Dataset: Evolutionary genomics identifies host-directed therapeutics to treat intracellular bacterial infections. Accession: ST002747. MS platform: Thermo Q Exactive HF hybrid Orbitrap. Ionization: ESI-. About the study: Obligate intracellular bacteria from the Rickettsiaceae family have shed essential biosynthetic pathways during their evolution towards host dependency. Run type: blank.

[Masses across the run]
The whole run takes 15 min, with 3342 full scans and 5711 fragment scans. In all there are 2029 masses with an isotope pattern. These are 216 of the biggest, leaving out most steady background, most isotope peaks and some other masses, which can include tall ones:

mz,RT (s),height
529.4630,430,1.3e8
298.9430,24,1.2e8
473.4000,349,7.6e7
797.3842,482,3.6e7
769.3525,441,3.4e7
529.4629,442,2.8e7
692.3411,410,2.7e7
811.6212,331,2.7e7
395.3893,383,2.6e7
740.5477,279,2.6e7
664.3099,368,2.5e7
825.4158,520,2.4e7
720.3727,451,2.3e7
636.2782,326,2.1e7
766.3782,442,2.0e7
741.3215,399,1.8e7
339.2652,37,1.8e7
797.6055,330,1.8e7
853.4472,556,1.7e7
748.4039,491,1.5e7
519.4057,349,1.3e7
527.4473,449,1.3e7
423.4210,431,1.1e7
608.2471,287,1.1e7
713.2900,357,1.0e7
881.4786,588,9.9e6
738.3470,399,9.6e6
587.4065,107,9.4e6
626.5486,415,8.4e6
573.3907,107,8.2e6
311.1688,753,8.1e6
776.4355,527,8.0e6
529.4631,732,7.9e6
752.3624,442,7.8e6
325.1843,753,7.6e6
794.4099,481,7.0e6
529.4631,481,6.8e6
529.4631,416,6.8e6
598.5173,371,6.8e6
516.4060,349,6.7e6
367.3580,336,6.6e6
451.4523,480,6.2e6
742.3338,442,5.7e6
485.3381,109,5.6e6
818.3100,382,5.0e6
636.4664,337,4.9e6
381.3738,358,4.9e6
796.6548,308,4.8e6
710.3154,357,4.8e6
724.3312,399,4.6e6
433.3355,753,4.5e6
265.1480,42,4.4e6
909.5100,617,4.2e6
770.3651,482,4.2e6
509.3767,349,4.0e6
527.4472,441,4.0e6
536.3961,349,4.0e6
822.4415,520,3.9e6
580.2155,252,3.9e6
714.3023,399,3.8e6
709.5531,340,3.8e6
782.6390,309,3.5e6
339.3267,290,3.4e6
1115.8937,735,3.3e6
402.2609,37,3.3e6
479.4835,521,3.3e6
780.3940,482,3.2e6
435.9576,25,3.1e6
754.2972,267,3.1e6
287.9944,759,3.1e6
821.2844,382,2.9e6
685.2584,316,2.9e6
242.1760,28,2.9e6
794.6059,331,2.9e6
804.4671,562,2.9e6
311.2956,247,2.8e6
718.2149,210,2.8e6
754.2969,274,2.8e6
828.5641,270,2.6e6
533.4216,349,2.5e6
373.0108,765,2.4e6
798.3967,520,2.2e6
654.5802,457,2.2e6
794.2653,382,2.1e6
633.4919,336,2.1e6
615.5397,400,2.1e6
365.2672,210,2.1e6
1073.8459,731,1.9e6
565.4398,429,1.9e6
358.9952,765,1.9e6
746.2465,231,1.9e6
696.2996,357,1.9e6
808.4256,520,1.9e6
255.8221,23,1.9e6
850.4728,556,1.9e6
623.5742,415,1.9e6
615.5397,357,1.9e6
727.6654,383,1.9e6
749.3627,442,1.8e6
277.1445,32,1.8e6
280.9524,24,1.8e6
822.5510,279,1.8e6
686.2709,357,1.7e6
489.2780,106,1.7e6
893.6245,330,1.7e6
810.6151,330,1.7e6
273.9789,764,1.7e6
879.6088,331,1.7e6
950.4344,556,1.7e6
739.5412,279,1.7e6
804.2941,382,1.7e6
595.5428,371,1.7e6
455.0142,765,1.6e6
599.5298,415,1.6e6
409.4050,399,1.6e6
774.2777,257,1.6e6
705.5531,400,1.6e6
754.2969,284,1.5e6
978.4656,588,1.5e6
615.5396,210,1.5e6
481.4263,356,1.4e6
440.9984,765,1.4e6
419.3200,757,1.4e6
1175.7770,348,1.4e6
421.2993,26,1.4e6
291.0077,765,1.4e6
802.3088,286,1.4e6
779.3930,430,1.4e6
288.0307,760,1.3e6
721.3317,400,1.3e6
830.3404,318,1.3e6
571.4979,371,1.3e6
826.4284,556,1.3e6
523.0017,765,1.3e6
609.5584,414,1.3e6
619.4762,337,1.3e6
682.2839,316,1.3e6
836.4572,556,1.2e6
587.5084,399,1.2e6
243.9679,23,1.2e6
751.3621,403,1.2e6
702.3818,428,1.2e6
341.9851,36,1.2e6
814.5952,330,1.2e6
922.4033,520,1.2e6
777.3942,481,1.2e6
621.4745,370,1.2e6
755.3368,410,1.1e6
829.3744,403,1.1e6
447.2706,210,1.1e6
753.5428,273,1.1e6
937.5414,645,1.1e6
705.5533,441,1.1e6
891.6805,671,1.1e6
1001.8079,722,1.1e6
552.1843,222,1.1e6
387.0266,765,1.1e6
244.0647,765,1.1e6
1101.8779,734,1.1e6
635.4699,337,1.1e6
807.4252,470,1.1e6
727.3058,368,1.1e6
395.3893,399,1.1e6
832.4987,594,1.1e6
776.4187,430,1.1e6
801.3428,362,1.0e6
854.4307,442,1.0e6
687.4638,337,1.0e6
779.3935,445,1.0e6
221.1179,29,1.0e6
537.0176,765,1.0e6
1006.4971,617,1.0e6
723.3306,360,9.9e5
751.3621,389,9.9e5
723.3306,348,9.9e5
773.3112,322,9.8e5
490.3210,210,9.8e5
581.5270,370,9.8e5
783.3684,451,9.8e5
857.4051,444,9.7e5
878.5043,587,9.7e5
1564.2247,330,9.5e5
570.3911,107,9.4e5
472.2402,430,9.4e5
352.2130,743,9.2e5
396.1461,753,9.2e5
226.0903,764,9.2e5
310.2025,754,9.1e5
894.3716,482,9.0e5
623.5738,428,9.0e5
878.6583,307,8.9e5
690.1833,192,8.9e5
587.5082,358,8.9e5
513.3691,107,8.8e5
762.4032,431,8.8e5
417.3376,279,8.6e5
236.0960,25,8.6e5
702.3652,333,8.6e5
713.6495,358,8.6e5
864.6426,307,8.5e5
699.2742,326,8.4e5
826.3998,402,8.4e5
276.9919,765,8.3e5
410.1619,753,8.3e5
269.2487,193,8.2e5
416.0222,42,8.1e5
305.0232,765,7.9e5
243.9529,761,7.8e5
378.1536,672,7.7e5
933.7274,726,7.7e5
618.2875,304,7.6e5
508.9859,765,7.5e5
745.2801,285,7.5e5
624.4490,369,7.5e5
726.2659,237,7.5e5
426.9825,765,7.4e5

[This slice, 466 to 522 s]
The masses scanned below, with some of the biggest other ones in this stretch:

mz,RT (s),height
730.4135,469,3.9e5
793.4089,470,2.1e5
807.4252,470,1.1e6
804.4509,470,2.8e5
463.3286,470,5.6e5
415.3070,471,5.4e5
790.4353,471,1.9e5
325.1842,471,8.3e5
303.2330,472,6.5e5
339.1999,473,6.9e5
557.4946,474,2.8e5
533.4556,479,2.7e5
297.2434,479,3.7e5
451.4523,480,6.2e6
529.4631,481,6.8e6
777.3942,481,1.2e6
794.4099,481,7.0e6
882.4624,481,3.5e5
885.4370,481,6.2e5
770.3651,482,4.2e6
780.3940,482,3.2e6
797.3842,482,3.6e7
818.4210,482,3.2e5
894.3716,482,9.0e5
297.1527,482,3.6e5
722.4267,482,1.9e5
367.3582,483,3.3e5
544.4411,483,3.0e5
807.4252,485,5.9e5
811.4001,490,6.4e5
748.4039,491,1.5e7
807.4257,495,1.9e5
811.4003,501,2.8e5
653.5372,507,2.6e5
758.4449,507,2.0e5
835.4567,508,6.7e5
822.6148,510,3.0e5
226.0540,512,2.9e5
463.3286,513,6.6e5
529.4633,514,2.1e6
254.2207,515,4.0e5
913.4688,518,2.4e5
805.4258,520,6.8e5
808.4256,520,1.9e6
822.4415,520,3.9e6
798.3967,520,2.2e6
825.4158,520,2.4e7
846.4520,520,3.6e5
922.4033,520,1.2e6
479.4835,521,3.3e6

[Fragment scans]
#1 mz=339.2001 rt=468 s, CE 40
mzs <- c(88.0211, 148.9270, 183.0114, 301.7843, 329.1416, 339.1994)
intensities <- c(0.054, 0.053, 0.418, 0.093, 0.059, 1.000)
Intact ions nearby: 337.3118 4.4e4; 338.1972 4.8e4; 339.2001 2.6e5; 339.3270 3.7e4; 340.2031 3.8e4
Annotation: Tentative composition C19H31O3S-.
Peak assignments: 339.1994 C19H31O3S- (precursor); 183.0114 C8H7O3S-

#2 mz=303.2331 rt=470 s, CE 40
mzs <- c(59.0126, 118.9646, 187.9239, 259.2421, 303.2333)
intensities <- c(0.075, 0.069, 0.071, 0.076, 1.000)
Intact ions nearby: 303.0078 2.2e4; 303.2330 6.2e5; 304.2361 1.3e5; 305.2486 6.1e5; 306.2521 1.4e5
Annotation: Ion C20H31O2-, likely [M-H]- of C20H32O2; structure open.

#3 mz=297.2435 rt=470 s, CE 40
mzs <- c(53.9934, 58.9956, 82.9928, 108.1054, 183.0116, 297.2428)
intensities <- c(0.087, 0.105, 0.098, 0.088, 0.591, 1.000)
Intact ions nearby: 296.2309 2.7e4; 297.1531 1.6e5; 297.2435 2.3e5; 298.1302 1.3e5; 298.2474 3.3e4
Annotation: Tentative composition C18H33O3-.

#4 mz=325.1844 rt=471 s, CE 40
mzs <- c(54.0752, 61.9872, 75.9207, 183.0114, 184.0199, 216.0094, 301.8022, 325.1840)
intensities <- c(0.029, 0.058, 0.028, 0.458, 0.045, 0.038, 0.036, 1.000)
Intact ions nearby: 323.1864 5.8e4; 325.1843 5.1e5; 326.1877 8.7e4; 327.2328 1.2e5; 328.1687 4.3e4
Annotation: Composition C18H29O3S-; not identified further. A better scan would help confirm this.
Peak assignments: 325.1840 C18H29O3S- (precursor); 183.0114 C8H7O3S-

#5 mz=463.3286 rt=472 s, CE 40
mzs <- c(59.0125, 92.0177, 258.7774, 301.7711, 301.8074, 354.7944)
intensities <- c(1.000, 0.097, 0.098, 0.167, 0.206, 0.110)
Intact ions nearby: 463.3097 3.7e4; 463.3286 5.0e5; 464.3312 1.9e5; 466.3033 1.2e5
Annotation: Tentative composition C24H47O8-. A better scan would help confirm this.

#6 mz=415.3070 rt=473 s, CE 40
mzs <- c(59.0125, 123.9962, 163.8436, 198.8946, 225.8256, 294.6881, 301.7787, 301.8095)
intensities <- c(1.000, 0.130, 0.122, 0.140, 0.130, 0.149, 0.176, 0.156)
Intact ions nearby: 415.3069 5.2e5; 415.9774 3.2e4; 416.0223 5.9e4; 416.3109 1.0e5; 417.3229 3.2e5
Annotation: Tentative composition C23H43O6-. A better scan would help confirm this. Some main peaks are unassigned, so the spectrum may be mixed.

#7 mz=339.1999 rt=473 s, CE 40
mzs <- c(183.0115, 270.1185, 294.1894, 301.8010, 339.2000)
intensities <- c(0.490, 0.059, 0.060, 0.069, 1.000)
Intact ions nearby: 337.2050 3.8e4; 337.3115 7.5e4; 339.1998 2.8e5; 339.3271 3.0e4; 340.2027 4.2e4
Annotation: Tentative composition C19H31O3S-.
Chance of each structure for C19H32O3S [M-H]-: 9% 4-tridecan-3-ylbenzenesulfonic acid, CCCCCCCCCCC(CC)c1ccc(S(=O)(=O)O)cc1; 4% 4-(5-methyldodecan-3-yl)benzenesulfonic acid, CCCCCCCC(C)CC(CC)c1ccc(S(=O)(=O)O)cc1; 87% not listed
Peak assignments: 339.2000 C19H31O3S- (precursor); 183.0115 C8H7O3S-

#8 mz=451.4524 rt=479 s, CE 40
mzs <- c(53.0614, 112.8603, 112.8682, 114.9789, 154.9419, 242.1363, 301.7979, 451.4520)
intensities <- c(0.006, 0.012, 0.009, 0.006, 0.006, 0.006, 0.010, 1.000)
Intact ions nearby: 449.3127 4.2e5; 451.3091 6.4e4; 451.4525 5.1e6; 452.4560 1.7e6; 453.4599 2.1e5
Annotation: Tentative composition C30H59O2-. A better scan would help confirm this.

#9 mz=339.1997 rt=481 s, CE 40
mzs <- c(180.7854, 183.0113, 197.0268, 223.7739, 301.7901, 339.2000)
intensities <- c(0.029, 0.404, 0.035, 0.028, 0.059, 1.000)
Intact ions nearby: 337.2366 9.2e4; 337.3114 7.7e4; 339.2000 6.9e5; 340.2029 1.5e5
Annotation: Tentative composition C19H31O3S-.
Chance of each structure for C19H32O3S [M-H]-: 18% 4-tridecylbenzenesulfonic acid, CCCCCCCCCCCCCc1ccc(S(=O)(=O)O)cc1; 6% 4-tridecan-3-ylbenzenesulfonic acid, CCCCCCCCCCC(CC)c1ccc(S(=O)(=O)O)cc1; 76% not listed
Peak assignments: 339.2000 C19H31O3S- (precursor); 183.0113 C8H7O3S-

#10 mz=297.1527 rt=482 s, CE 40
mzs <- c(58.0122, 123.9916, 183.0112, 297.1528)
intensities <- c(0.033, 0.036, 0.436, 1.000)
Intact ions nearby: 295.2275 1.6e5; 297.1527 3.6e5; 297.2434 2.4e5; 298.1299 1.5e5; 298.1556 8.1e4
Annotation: Ion C16H25O3S-, likely [M-H]- of C16H26O3S; structure open. A better scan would help confirm this.
Chance of each structure for C16H26O3S [M-H]-: 17% 4-decan-3-ylbenzenesulfonic acid, CCCCCCCC(CC)c1ccc(S(=O)(=O)O)cc1; 6% 4-decan-2-ylbenzenesulfonic acid, CCCCCCCCC(C)c1ccc(S(=O)(=O)O)cc1; 4% 4-decylbenzenesulfonic acid, CCCCCCCCCCc1ccc(S(=O)(=O)O)cc1; 4% 4-decan-5-ylbenzenesulfonic acid, CCCCCC(CCCC)c1ccc(S(=O)(=O)O)cc1; 3% C10-LAS, CCCCCCC(CCC)c1ccc(S(=O)(=O)O)cc1; 66% not listed
Peak assignments: 297.1528 C16H25O3S- (precursor); 183.0112 C8H7O3S-

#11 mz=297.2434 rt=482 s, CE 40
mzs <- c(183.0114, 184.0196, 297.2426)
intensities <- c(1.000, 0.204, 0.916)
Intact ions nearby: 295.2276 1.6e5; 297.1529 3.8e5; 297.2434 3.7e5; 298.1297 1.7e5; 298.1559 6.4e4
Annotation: Ion C18H33O3-, likely [M-H]- of C18H34O3; structure open. The spectrum may be mixed.

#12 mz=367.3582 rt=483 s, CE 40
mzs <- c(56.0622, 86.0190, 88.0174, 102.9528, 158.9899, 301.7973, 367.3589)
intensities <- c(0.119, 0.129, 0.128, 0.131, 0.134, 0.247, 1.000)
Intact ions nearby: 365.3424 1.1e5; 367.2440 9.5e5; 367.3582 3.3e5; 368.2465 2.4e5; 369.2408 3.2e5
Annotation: Tentative composition C24H47O2-. The spectrum may be mixed.

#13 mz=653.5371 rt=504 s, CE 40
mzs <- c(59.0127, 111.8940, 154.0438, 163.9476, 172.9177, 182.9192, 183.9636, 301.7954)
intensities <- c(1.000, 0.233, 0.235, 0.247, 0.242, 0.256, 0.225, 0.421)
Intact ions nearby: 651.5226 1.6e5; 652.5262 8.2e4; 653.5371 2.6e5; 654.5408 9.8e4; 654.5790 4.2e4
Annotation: Reads as inorganic or metal-containing ion. A better scan would help confirm this.

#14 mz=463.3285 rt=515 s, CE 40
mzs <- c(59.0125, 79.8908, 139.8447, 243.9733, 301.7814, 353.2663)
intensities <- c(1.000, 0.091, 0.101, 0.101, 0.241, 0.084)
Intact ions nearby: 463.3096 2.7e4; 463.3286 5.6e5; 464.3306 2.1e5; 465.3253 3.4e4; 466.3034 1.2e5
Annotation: Tentative composition C24H47O8-. A better scan would help confirm this.

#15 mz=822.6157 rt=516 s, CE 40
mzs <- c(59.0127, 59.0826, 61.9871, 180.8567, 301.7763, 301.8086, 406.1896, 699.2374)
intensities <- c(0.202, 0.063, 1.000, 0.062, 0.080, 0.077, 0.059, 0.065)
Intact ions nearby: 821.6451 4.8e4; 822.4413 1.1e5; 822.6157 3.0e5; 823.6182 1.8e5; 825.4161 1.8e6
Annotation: Tentative composition C45H90ClNO7P-. This ion alone may not settle the call.

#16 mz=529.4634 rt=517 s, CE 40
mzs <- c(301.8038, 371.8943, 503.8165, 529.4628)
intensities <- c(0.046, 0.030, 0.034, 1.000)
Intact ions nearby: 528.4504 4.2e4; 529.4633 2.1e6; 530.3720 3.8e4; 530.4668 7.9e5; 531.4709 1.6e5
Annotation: Tentative composition C35H61O3-. A better scan would help confirm this.

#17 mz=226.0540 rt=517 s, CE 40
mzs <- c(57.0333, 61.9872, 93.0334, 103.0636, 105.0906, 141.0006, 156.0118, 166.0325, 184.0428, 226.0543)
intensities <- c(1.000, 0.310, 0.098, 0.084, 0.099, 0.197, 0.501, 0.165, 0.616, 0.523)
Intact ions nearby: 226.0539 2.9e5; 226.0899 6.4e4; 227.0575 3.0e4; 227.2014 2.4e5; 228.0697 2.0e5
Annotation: Tentative composition C10H12NO3S-. This spectrum alone may not be enough to confirm it.

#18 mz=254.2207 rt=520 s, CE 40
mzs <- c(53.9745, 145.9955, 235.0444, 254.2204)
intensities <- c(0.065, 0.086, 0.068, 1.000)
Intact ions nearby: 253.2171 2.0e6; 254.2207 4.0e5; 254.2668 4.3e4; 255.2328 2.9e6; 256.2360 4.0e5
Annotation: Tentative composition C16H29O2-. The selected precursor is its M+1 isotope peak.

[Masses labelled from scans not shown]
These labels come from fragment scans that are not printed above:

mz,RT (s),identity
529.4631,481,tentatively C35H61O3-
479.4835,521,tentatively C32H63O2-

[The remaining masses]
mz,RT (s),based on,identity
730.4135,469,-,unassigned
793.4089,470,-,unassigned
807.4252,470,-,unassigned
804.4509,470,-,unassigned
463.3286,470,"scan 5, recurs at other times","tentatively C24H47O8- (perhaps background, or a peak's tail)"
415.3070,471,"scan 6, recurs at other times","tentatively C23H43O6- (the spectrum may be mixed) (perhaps background, or a peak's tail)"
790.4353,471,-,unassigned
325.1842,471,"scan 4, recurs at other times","probably C18H29O3S- (perhaps background, or a peak's tail)"
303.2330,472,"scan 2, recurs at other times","probably C20H32O2 [M-H]- (perhaps background, or a peak's tail)"
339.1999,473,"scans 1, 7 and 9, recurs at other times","tentatively C19H31O3S- (perhaps background, or a peak's tail)"
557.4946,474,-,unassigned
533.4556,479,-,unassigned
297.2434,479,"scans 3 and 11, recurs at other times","probably C18H34O3 [M-H]- (the spectrum may be mixed) (perhaps background, or a peak's tail)"
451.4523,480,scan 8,tentatively C30H59O2-
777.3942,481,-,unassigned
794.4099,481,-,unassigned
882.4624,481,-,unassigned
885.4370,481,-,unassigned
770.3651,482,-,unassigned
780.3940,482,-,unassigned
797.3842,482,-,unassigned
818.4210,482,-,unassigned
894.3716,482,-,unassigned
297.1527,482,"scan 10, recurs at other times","probably C16H26O3S [M-H]- (perhaps background, or a peak's tail)"
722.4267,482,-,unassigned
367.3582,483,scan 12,tentatively C24H47O2- (the spectrum may be mixed)
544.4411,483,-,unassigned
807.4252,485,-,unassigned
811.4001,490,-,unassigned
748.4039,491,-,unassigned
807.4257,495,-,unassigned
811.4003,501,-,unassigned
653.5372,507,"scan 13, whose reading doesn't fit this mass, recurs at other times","unassigned (perhaps background, or a peak's tail)"
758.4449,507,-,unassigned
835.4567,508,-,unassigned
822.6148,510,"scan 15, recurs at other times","tentatively C45H90ClNO7P- (perhaps background, or a peak's tail)"
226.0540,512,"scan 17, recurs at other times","tentatively C10H12NO3S- (perhaps background, or a peak's tail)"
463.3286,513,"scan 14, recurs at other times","tentatively C24H47O8- (perhaps background, or a peak's tail)"
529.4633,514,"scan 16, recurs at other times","tentatively C35H61O3- (perhaps background, or a peak's tail)"
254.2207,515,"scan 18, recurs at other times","perhaps an isotope peak of C16H29O2- (perhaps background, or a peak's tail)"
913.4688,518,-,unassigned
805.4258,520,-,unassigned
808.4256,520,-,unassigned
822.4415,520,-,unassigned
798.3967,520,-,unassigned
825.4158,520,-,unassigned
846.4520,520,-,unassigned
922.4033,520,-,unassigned